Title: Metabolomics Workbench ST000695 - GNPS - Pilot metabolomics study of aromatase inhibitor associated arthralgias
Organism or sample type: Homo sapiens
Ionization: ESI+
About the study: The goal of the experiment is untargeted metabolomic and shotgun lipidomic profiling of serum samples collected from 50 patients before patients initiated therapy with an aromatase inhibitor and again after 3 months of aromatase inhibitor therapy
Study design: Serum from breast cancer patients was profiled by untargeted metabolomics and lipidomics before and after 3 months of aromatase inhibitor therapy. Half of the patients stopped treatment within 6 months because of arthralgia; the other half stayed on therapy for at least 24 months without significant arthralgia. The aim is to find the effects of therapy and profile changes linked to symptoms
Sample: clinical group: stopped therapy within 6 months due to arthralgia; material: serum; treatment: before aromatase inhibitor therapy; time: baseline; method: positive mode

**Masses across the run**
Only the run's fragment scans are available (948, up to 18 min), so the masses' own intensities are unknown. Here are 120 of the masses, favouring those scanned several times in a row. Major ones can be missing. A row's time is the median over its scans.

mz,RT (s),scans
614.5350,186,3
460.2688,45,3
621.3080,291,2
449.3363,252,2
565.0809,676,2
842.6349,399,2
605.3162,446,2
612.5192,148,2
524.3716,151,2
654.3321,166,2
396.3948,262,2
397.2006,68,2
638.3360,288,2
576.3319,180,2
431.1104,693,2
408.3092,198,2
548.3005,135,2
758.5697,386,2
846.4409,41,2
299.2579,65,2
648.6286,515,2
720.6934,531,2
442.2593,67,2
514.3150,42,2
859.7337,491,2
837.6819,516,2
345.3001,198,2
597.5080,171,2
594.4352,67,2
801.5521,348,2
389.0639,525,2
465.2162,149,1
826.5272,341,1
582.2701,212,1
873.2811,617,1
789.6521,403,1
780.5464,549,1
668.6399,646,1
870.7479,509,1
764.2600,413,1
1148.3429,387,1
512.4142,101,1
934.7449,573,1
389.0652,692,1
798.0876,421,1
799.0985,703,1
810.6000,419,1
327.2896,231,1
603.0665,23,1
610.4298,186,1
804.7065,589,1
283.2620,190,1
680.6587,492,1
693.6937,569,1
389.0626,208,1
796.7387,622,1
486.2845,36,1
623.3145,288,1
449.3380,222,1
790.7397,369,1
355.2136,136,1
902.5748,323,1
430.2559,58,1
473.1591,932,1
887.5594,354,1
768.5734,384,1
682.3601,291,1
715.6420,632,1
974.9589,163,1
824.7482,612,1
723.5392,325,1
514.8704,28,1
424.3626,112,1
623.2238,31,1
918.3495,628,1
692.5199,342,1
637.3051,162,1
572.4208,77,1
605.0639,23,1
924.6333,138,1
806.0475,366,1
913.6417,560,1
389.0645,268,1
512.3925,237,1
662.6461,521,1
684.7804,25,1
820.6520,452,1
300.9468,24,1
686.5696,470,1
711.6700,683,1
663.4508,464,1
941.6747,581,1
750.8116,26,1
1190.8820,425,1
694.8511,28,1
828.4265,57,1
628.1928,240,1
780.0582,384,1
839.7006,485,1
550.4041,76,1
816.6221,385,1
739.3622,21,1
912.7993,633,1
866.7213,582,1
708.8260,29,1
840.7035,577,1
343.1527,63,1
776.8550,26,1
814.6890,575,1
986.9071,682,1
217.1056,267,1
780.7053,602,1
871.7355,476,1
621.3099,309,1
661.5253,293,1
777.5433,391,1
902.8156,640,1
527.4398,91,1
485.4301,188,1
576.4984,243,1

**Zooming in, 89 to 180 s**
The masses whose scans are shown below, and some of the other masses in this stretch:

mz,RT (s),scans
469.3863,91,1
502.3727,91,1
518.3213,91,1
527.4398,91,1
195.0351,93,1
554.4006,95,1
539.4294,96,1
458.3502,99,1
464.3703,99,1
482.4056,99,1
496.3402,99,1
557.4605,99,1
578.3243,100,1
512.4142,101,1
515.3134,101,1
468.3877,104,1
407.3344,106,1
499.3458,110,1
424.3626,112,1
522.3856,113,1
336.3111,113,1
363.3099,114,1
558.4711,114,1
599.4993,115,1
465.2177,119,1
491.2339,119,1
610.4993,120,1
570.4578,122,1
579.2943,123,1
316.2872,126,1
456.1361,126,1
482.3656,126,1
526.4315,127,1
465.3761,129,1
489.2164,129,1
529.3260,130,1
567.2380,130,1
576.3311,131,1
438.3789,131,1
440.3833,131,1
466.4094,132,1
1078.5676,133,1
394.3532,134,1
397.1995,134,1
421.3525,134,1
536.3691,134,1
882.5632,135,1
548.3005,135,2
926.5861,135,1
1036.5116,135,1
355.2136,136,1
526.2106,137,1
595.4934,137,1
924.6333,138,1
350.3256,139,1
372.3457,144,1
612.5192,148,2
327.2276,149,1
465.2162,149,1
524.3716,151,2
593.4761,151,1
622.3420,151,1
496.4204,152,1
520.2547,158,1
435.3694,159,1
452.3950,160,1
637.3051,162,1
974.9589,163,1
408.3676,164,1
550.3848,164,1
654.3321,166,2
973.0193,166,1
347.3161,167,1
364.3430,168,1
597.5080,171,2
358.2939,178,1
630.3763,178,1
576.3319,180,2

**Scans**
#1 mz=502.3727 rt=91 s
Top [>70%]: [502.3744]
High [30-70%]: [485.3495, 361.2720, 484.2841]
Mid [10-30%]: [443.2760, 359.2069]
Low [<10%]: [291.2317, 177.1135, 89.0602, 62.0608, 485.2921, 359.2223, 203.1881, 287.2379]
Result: [M+NH4]+ of C27H48O7; a weak lead is CCCCCCCCCc1ccc(OCCOCCOCCOCCOCCOCCO)cc1 or something close to it.

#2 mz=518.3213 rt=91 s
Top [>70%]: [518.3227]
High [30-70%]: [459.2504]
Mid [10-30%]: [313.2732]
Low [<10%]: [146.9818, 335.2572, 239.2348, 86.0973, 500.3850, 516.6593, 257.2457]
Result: A weak lead: LPC 16:0, C24H50NO7P, [M+Na]+. Estimated probability 0.64.
Annotated peaks:
- 146.9818 = C2H5NaO4P+
- 313.2732 = C19H37O3+
- 459.2504 = C21H41NaO7P+ (C3H9N lost)
- 518.3227 = precursor

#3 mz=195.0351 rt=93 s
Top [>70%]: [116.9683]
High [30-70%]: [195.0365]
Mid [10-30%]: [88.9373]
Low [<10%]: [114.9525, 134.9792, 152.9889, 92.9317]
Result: Reads as inorganic or metal-containing ion. Estimated probability 0.80.

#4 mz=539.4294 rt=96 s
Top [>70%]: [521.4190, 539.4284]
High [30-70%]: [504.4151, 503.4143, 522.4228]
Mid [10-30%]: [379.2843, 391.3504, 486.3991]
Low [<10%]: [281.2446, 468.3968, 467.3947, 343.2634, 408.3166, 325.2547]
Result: Tentative composition C32H59O6+. This scan alone may not settle the call. Estimated probability 0.74.
Annotated peaks:
- 379.2843 = C23H39O4+ (C9H20O2 lost)
- 504.4151 = C32H56O4+•
- 521.4190 = C32H57O5+ (H2O lost)
- 539.4284 = precursor

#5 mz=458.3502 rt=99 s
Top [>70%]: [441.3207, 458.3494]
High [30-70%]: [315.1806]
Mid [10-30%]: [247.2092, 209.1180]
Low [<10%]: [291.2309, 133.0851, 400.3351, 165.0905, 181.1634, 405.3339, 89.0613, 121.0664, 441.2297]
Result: Unassigned.

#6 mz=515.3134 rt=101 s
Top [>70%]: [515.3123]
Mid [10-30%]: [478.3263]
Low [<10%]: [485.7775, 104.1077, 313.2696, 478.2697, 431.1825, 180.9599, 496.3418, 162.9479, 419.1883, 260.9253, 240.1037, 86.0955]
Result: By mass alone: 104.1077 C5H14NO+, 86.0955 C5H12N+.

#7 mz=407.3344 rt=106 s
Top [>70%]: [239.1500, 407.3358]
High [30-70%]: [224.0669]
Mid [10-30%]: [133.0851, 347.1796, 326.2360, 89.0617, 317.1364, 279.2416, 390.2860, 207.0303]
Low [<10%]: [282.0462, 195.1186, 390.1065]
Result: [M+H]+ of C22H46O6; a weak lead is Laureth-5, CCCCCCCCCCCCOCCOCCOCCOCCOCCO or something close to it. Estimated probability 0.56. Class: Organooxygen compounds.
Ranked candidates for C22H46O6 [M+H]+:
- Laureth-5, CCCCCCCCCCCCOCCOCCOCCOCCOCCO (0.47)
- none of these (0.53)
Annotated peaks:
- 239.1500 = C10H23O6+ (C12H24 lost)
- 407.3358 = precursor

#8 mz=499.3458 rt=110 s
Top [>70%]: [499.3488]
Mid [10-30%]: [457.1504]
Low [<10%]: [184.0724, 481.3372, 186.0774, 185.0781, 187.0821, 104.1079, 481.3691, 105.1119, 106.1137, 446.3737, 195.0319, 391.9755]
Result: Mass differences fit H2O to 481.3372. By mass alone: 104.1079 C5H14NO+.

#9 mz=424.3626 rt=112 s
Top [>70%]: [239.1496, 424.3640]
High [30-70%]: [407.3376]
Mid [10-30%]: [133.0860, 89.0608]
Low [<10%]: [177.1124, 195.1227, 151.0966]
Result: Likely Laureth-5, CCCCCCCCCCCCOCCOCCOCCOCCOCCO or a close isomer (C22H46O6, [M+NH4]+). Estimated probability 0.78. Class: Organooxygen compounds.
Annotated peaks:
- 239.1496 = C10H23O6+ (C12H27N lost)
- 407.3376 = C22H47O6+ (NH3 lost)
- 424.3640 = precursor

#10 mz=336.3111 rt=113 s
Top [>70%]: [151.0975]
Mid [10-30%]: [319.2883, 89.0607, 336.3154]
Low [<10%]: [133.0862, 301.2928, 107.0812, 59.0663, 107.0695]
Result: Likely Triethylene Glycol Monododecyl Ether, CCCCCCCCCCCCOCCOCCOCCO or a close isomer (C18H38O4, [M+NH4]+). Estimated probability 0.70. Class: Organooxygen compounds.
Annotated peaks:
- 151.0975 = C6H15O4+ (C12H27N lost)

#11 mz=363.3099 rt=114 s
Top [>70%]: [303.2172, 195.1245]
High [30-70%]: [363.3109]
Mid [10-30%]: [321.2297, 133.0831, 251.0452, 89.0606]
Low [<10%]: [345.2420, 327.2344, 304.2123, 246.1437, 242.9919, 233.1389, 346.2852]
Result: Tentative composition C20H43O5+. This scan alone may not settle the call.

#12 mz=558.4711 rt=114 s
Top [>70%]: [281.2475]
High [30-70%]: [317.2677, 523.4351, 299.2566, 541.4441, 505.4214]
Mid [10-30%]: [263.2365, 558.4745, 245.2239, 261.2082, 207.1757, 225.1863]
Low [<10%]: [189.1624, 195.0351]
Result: Tentative composition C32H64NO6+. Estimated probability 0.89.
Annotated peaks:
- 207.1757 = C14H23O+
- 225.1863 = C14H25O2+
- 261.2082 = C17H27NO+•
- 263.2365 = C18H31O+
- 281.2475 = C18H33O2+
- 299.2566 = C18H35O3+
- 317.2677 = C18H37O4+
- 523.4351 = C32H59O5+ (H2O + NH3 lost)
- 541.4441 = C32H61O6+ (NH3 lost)
- 558.4745 = precursor

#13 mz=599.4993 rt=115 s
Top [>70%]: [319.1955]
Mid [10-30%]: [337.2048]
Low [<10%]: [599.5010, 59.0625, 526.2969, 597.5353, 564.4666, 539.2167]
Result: Tentative composition C34H67N2O6+. This ion alone may not settle the call.

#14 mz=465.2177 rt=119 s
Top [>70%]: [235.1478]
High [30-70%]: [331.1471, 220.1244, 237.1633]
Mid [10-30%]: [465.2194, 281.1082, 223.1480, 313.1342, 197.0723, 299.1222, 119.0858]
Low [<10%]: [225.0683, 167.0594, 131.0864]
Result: By mass alone: 131.0864 C10H11+, 119.0858 C9H11+.

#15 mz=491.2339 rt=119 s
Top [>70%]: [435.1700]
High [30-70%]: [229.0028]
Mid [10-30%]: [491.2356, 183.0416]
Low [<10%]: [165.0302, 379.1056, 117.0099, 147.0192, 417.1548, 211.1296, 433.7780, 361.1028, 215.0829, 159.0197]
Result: Tentative composition C23H41O7P2+. Estimated probability 0.59. Class: Benzene and substituted derivatives.
Annotated peaks:
- 165.0302 = C5H10O4P+
- 229.0028 = C5H11O6P2+
- 379.1056 = C15H25O7P2+ (C8H16 lost)
- 435.1700 = C19H33O7P2+ (C4H8 lost)
- 491.2356 = precursor

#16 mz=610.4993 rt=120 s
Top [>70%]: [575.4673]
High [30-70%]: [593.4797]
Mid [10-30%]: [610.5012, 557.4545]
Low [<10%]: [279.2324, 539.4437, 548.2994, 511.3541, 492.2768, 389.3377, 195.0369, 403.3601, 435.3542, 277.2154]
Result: Ion C36H68NO6+, likely [M+NH4]+ of C36H64O6; structure open. Estimated probability 0.96.
Annotated peaks:
- 279.2324 = C18H31O2+
- 539.4437 = C36H59O3+
- 557.4545 = C36H61O4+ (2 H2O + NH3 lost)
- 575.4673 = C36H63O5+ (H2O + NH3 lost)
- 593.4797 = C36H65O6+ (NH3 lost)
- 610.5012 = precursor

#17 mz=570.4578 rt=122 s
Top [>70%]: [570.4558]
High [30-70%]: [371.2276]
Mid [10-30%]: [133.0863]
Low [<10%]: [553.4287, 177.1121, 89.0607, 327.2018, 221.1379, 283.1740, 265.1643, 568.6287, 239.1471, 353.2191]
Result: Ion C29H64NO9+, likely [M+NH4]+ of C29H60O9; structure open. Estimated probability 0.96. Class: Organooxygen compounds.
Ranked candidates for C29H60O9 [M+NH4]+:
- CCCCCCCCCCCC(C)OCCOCCOCCOCCOCCOCCOCCOCCO (0.23)
- CCCCCCCCCCCCCOCCOCCOCCOCCOCCOCCOCCOCCO (0.06)
- CCCCCCC(CCCCCC)OCCOCCOCCOCCOCCOCCOCCOCCO (in silico) (0.03)
- none of these (0.68)
Annotated peaks:
- 89.0607 = C4H9O2+
- 133.0863 = C6H13O3+
- 177.1121 = C8H17O4+
- 327.2018 = C14H31O8+
- 371.2276 = C16H35O9+ (C13H29N lost)
- 553.4287 = C29H61O9+ (NH3 lost)
- 570.4558 = precursor

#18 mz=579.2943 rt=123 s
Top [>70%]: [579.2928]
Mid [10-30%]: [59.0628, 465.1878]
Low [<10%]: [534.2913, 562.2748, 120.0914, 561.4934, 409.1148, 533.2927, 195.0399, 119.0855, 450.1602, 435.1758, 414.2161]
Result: Mass differences fit CH2O2 to 533.2927. By mass alone: 119.0855 C9H11+.

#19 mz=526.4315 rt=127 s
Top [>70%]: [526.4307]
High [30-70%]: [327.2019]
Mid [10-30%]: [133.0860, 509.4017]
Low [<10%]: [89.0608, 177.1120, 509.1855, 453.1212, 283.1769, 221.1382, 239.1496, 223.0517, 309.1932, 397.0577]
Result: Ion C27H60NO8+, likely [M+NH4]+ of C27H56O8; structure open. Estimated probability 0.92. Class: Organooxygen compounds.
Annotated peaks:
- 327.2019 = C14H31O8+ (C13H29N lost)
- 526.4307 = precursor

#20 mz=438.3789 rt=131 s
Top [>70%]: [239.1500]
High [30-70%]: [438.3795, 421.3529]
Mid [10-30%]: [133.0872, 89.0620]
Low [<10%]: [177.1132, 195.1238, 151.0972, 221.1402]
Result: Ion C23H52NO6+, likely [M+NH4]+ of C23H48O6; structure open. Estimated probability 0.98. Class: Organooxygen compounds.
Ranked candidates for C23H48O6 [M+NH4]+:
- 2-[2-[2-[2-(2-tridecoxyethoxy)ethoxy]ethoxy]ethoxy]ethanol, CCCCCCCCCCCCCOCCOCCOCCOCCOCCO (0.20)
- CCCCCCCCCCCC(C)OCCOCCOCCOCCOCCO (in silico) (0.08)
- CC(C)CC(C)CCCC(C)CCOCCOCCOCCOCCOCCO (0.03)
- none of these (0.69)
Annotated peaks:
- 239.1500 = C10H23O6+ (C13H29N lost)
- 421.3529 = C23H49O6+ (NH3 lost)
- 438.3795 = precursor

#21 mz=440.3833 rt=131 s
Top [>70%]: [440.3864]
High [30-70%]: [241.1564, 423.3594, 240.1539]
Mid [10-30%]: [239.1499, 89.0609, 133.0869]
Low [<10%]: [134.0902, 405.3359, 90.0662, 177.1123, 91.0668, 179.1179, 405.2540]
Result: Mass differences fit NH3 to 423.3594. By mass alone: 133.0869 C6H13O3+.

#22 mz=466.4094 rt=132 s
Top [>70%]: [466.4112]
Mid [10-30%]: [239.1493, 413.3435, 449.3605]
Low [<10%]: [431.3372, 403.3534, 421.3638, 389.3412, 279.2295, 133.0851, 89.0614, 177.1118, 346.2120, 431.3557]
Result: Tentative composition C25H56NO6+. This spectrum alone may not be enough to confirm it.

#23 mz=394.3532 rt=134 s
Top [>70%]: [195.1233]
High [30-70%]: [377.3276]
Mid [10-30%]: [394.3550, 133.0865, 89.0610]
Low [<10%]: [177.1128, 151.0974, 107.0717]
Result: Ion C21H48NO5+, likely [M+NH4]+ of C21H44O5; structure open. Estimated probability 0.95. Class: Organooxygen compounds.
Ranked candidates for C21H44O5 [M+NH4]+:
- 2-[2-[2-(2-tridecoxyethoxy)ethoxy]ethoxy]ethanol, CCCCCCCCCCCCCOCCOCCOCCOCCO (0.26)
- 2-[2-[2-[2-(11-methyldodecoxy)ethoxy]ethoxy]ethoxy]ethanol, CC(C)CCCCCCCCCCOCCOCCOCCOCCO (0.03)
- none of these (0.71)
Annotated peaks:
- 195.1233 = C8H19O5+ (C13H29N lost)
- 377.3276 = C21H45O5+ (NH3 lost)
- 394.3550 = precursor

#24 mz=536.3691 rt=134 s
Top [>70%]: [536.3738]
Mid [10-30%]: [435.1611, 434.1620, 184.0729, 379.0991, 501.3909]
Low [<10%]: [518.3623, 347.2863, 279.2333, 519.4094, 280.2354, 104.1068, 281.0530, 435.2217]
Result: Fragments are those of a lysophosphatidylcholine. Mass fits LPC 19:1, C27H54NO7P, as [M+H]+. The chain is known only by its carbons and double bonds.
Annotated peaks:
- 104.1068 = C5H14NO+
- 184.0729 = C5H15NO4P+
- 279.2333 = C18H31O2+
- 518.3623 = C27H53NO6P+ (H2O lost)
- 536.3738 = precursor

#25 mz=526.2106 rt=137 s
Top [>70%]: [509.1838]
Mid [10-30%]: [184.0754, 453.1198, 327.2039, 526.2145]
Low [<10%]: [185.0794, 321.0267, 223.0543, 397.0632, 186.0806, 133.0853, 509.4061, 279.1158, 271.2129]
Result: Mass differences fit NH3 to 509.1838.

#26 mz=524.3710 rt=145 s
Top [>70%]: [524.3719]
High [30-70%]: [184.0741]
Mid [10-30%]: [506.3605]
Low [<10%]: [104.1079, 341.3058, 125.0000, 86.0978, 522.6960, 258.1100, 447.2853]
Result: lysophosphatidylcholine; LPC 18:0; C26H54NO7P; [M+H]+.
Annotated peaks:
- 104.1079 = C5H14NO+
- 184.0741 = C5H15NO4P+
- 506.3605 = C26H53NO6P+ (H2O lost)
- 524.3719 = precursor

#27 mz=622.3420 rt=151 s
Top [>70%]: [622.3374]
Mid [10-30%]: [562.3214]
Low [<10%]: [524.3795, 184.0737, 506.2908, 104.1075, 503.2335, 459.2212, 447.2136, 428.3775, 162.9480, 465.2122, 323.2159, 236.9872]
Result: Mass differences fit C2H4O2 to 562.3214. By mass alone: 104.1075 C5H14NO+.

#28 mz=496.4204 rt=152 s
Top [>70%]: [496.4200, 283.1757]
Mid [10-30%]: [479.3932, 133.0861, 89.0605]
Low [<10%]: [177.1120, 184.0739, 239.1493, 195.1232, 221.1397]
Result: Ion C26H58NO7+, likely [M+NH4]+ of C26H54O7; structure open. Estimated probability 0.99. Class: Organooxygen compounds.
Annotated peaks:
- 283.1757 = C12H27O7+
- 479.3932 = C26H55O7+ (NH3 lost)
- 496.4200 = precursor

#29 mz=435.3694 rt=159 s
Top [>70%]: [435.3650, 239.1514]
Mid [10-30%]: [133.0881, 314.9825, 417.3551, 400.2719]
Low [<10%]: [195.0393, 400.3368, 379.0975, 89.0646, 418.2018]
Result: Formula candidates: C25H47N4O2+, score 0.12.

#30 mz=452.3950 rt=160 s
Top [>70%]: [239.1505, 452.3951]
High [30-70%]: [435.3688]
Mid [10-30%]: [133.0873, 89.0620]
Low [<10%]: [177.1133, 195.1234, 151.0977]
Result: Ion C24H54NO6+, likely [M+NH4]+ of C24H50O6; structure open. Estimated probability 0.98. Class: Organooxygen compounds.
Ranked candidates for C24H50O6 [M+NH4]+:
- CCCCCCCCCCCCCCOCCOCCOCCOCCOCCO (0.43)
- CCCCCCCCCCCCC(C)OCCOCCOCCOCCOCCO (in silico) (0.05)
- none of these (0.52)
Annotated peaks:
- 239.1505 = C10H23O6+
- 435.3688 = C24H51O6+ (NH3 lost)
- 452.3951 = precursor

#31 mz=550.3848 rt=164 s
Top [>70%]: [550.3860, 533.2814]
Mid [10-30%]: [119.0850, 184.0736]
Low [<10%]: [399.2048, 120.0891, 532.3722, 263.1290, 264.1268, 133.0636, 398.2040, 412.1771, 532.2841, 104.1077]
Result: The ion is C28H57NO7P+.

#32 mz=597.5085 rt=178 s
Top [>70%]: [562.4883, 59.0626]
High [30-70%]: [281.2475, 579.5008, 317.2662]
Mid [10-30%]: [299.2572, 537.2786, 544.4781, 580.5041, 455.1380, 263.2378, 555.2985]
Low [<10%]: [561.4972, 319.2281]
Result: Tentative composition C36H69O6+.

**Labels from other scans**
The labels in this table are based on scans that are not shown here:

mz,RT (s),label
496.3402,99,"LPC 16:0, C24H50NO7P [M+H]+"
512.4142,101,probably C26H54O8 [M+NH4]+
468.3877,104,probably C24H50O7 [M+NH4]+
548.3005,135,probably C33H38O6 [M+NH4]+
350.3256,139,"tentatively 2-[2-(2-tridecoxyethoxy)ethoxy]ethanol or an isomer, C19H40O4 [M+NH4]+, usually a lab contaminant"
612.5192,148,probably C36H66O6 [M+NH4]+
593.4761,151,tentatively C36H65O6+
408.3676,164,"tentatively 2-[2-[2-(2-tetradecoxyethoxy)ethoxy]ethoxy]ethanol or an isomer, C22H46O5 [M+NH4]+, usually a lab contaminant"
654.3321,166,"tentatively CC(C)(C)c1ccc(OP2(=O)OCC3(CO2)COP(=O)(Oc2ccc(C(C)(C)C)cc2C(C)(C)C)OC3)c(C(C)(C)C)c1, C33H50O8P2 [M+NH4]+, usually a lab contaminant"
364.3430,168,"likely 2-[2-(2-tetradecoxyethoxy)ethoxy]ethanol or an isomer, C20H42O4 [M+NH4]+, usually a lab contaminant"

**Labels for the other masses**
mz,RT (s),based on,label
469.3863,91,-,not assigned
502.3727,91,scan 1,"tentatively CCCCCCCCCc1ccc(OCCOCCOCCOCCOCCOCCO)cc1 or an isomer, C27H48O7 [M+NH4]+, usually a lab contaminant"
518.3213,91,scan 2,"tentatively LPC 16:0, C24H50NO7P [M+Na]+"
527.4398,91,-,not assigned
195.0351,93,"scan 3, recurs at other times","probably an inorganic or metal-containing ion (perhaps background, or a peak's tail)"
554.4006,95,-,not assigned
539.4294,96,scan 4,tentatively C32H59O6+
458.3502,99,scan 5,not assigned
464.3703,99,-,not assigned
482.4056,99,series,"likely an ethoxylated polymer, one of a series with steps of C2H4O"
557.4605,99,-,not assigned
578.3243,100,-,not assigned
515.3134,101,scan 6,not assigned
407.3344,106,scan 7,"tentatively Laureth-5 or an isomer, C22H46O6 [M+H]+, usually a lab contaminant"
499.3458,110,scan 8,not assigned
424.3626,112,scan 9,"likely Laureth-5 or an isomer, C22H46O6 [M+NH4]+, usually a lab contaminant"
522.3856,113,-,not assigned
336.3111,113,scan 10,"likely Triethylene Glycol Monododecyl Ether or an isomer, C18H38O4 [M+NH4]+, usually a lab contaminant"
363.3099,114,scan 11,tentatively C20H43O5+
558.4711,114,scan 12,tentatively C32H64NO6+
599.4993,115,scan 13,tentatively C34H67N2O6+
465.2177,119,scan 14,not assigned
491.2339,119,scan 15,tentatively C23H41O7P2+
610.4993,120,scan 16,probably C36H64O6 [M+NH4]+
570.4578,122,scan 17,"probably C29H60O9 [M+NH4]+, in a PEG-type series, so probably a contaminant"
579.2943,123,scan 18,not assigned
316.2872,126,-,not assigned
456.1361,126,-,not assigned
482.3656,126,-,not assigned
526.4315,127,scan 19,"probably C27H56O8 [M+NH4]+, in a PEG-type series, so probably a contaminant"
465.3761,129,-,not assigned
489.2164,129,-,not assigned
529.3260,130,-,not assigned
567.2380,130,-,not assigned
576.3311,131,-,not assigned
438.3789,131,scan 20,"probably C23H48O6 [M+NH4]+, in a PEG-type series, so probably a contaminant"
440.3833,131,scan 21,not assigned
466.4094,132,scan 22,tentatively C25H56NO6+
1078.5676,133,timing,probably [2M+NH4]+ of the molecule that gives 548.3005 (C33H38O6)
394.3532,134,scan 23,"probably C21H44O5 [M+NH4]+, in a PEG-type series, so probably a contaminant"
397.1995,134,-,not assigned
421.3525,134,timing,"probably [M+H]+ of the molecule that gives 438.3789 (C23H48O6), in a PEG-type series, so probably a contaminant"
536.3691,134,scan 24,"LPC 19:1, C27H54NO7P [M+H]+"
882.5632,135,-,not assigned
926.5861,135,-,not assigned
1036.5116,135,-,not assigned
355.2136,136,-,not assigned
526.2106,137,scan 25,not assigned
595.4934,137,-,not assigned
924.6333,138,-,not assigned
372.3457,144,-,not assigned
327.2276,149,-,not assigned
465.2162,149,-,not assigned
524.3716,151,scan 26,"LPC 18:0, C26H54NO7P [M+H]+"
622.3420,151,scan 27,not assigned
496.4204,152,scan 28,"probably C26H54O7 [M+NH4]+, in a PEG-type series, so probably a contaminant"
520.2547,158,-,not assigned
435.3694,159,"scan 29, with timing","probably [M+H]+ of the molecule that gives 452.3950 (C24H50O6), in a PEG-type series, so probably a contaminant"
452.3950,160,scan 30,"probably C24H50O6 [M+NH4]+, in a PEG-type series, so probably a contaminant"
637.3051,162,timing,"probably [M+H]+ of the molecule that gives 654.3321 (C33H50O8P2), usually a lab contaminant"
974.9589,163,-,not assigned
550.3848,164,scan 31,probably C28H57NO7P+
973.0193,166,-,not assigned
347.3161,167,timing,"probably [M+H]+ of the molecule that gives 364.3430 (likely 2-[2-(2-tetradecoxyethoxy)ethoxy]ethanol or an isomer), usually a lab contaminant"
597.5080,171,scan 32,tentatively C36H69O6+
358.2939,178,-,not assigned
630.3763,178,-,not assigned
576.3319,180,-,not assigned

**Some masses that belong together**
- At 131 s, 2 masses probably come from one molecule, C23H48O6, in a PEG-type series, so probably a contaminant: 438.3789 [M+NH4]+ and 421.3525 [M+H]+.
- At 135 s, 2 masses probably come from one molecule, C33H38O6: 548.3005 [M+NH4]+ and 1078.5676 [2M+NH4]+.
- At 160 s, 2 masses probably come from one molecule, C24H50O6, in a PEG-type series, so probably a contaminant: 452.3950 [M+NH4]+ and 435.3694 [M+H]+.
- At 166 s, 2 masses probably come from one molecule, tentatively CC(C)(C)c1ccc(OP2(=O)OCC3(CO2)COP(=O)(Oc2ccc(C(C)(C)C)cc2C(C)(C)C)OC3)c(C(C)(C)C)c1 (C33H50O8P2), usually a lab contaminant: 654.3321 [M+NH4]+ and 637.3051 [M+H]+.
- At 168 s, 2 masses probably come from one molecule, likely 2-[2-(2-tetradecoxyethoxy)ethoxy]ethanol or an isomer (C20H42O4), usually a lab contaminant: 364.3430 [M+NH4]+ and 347.3161 [M+H]+.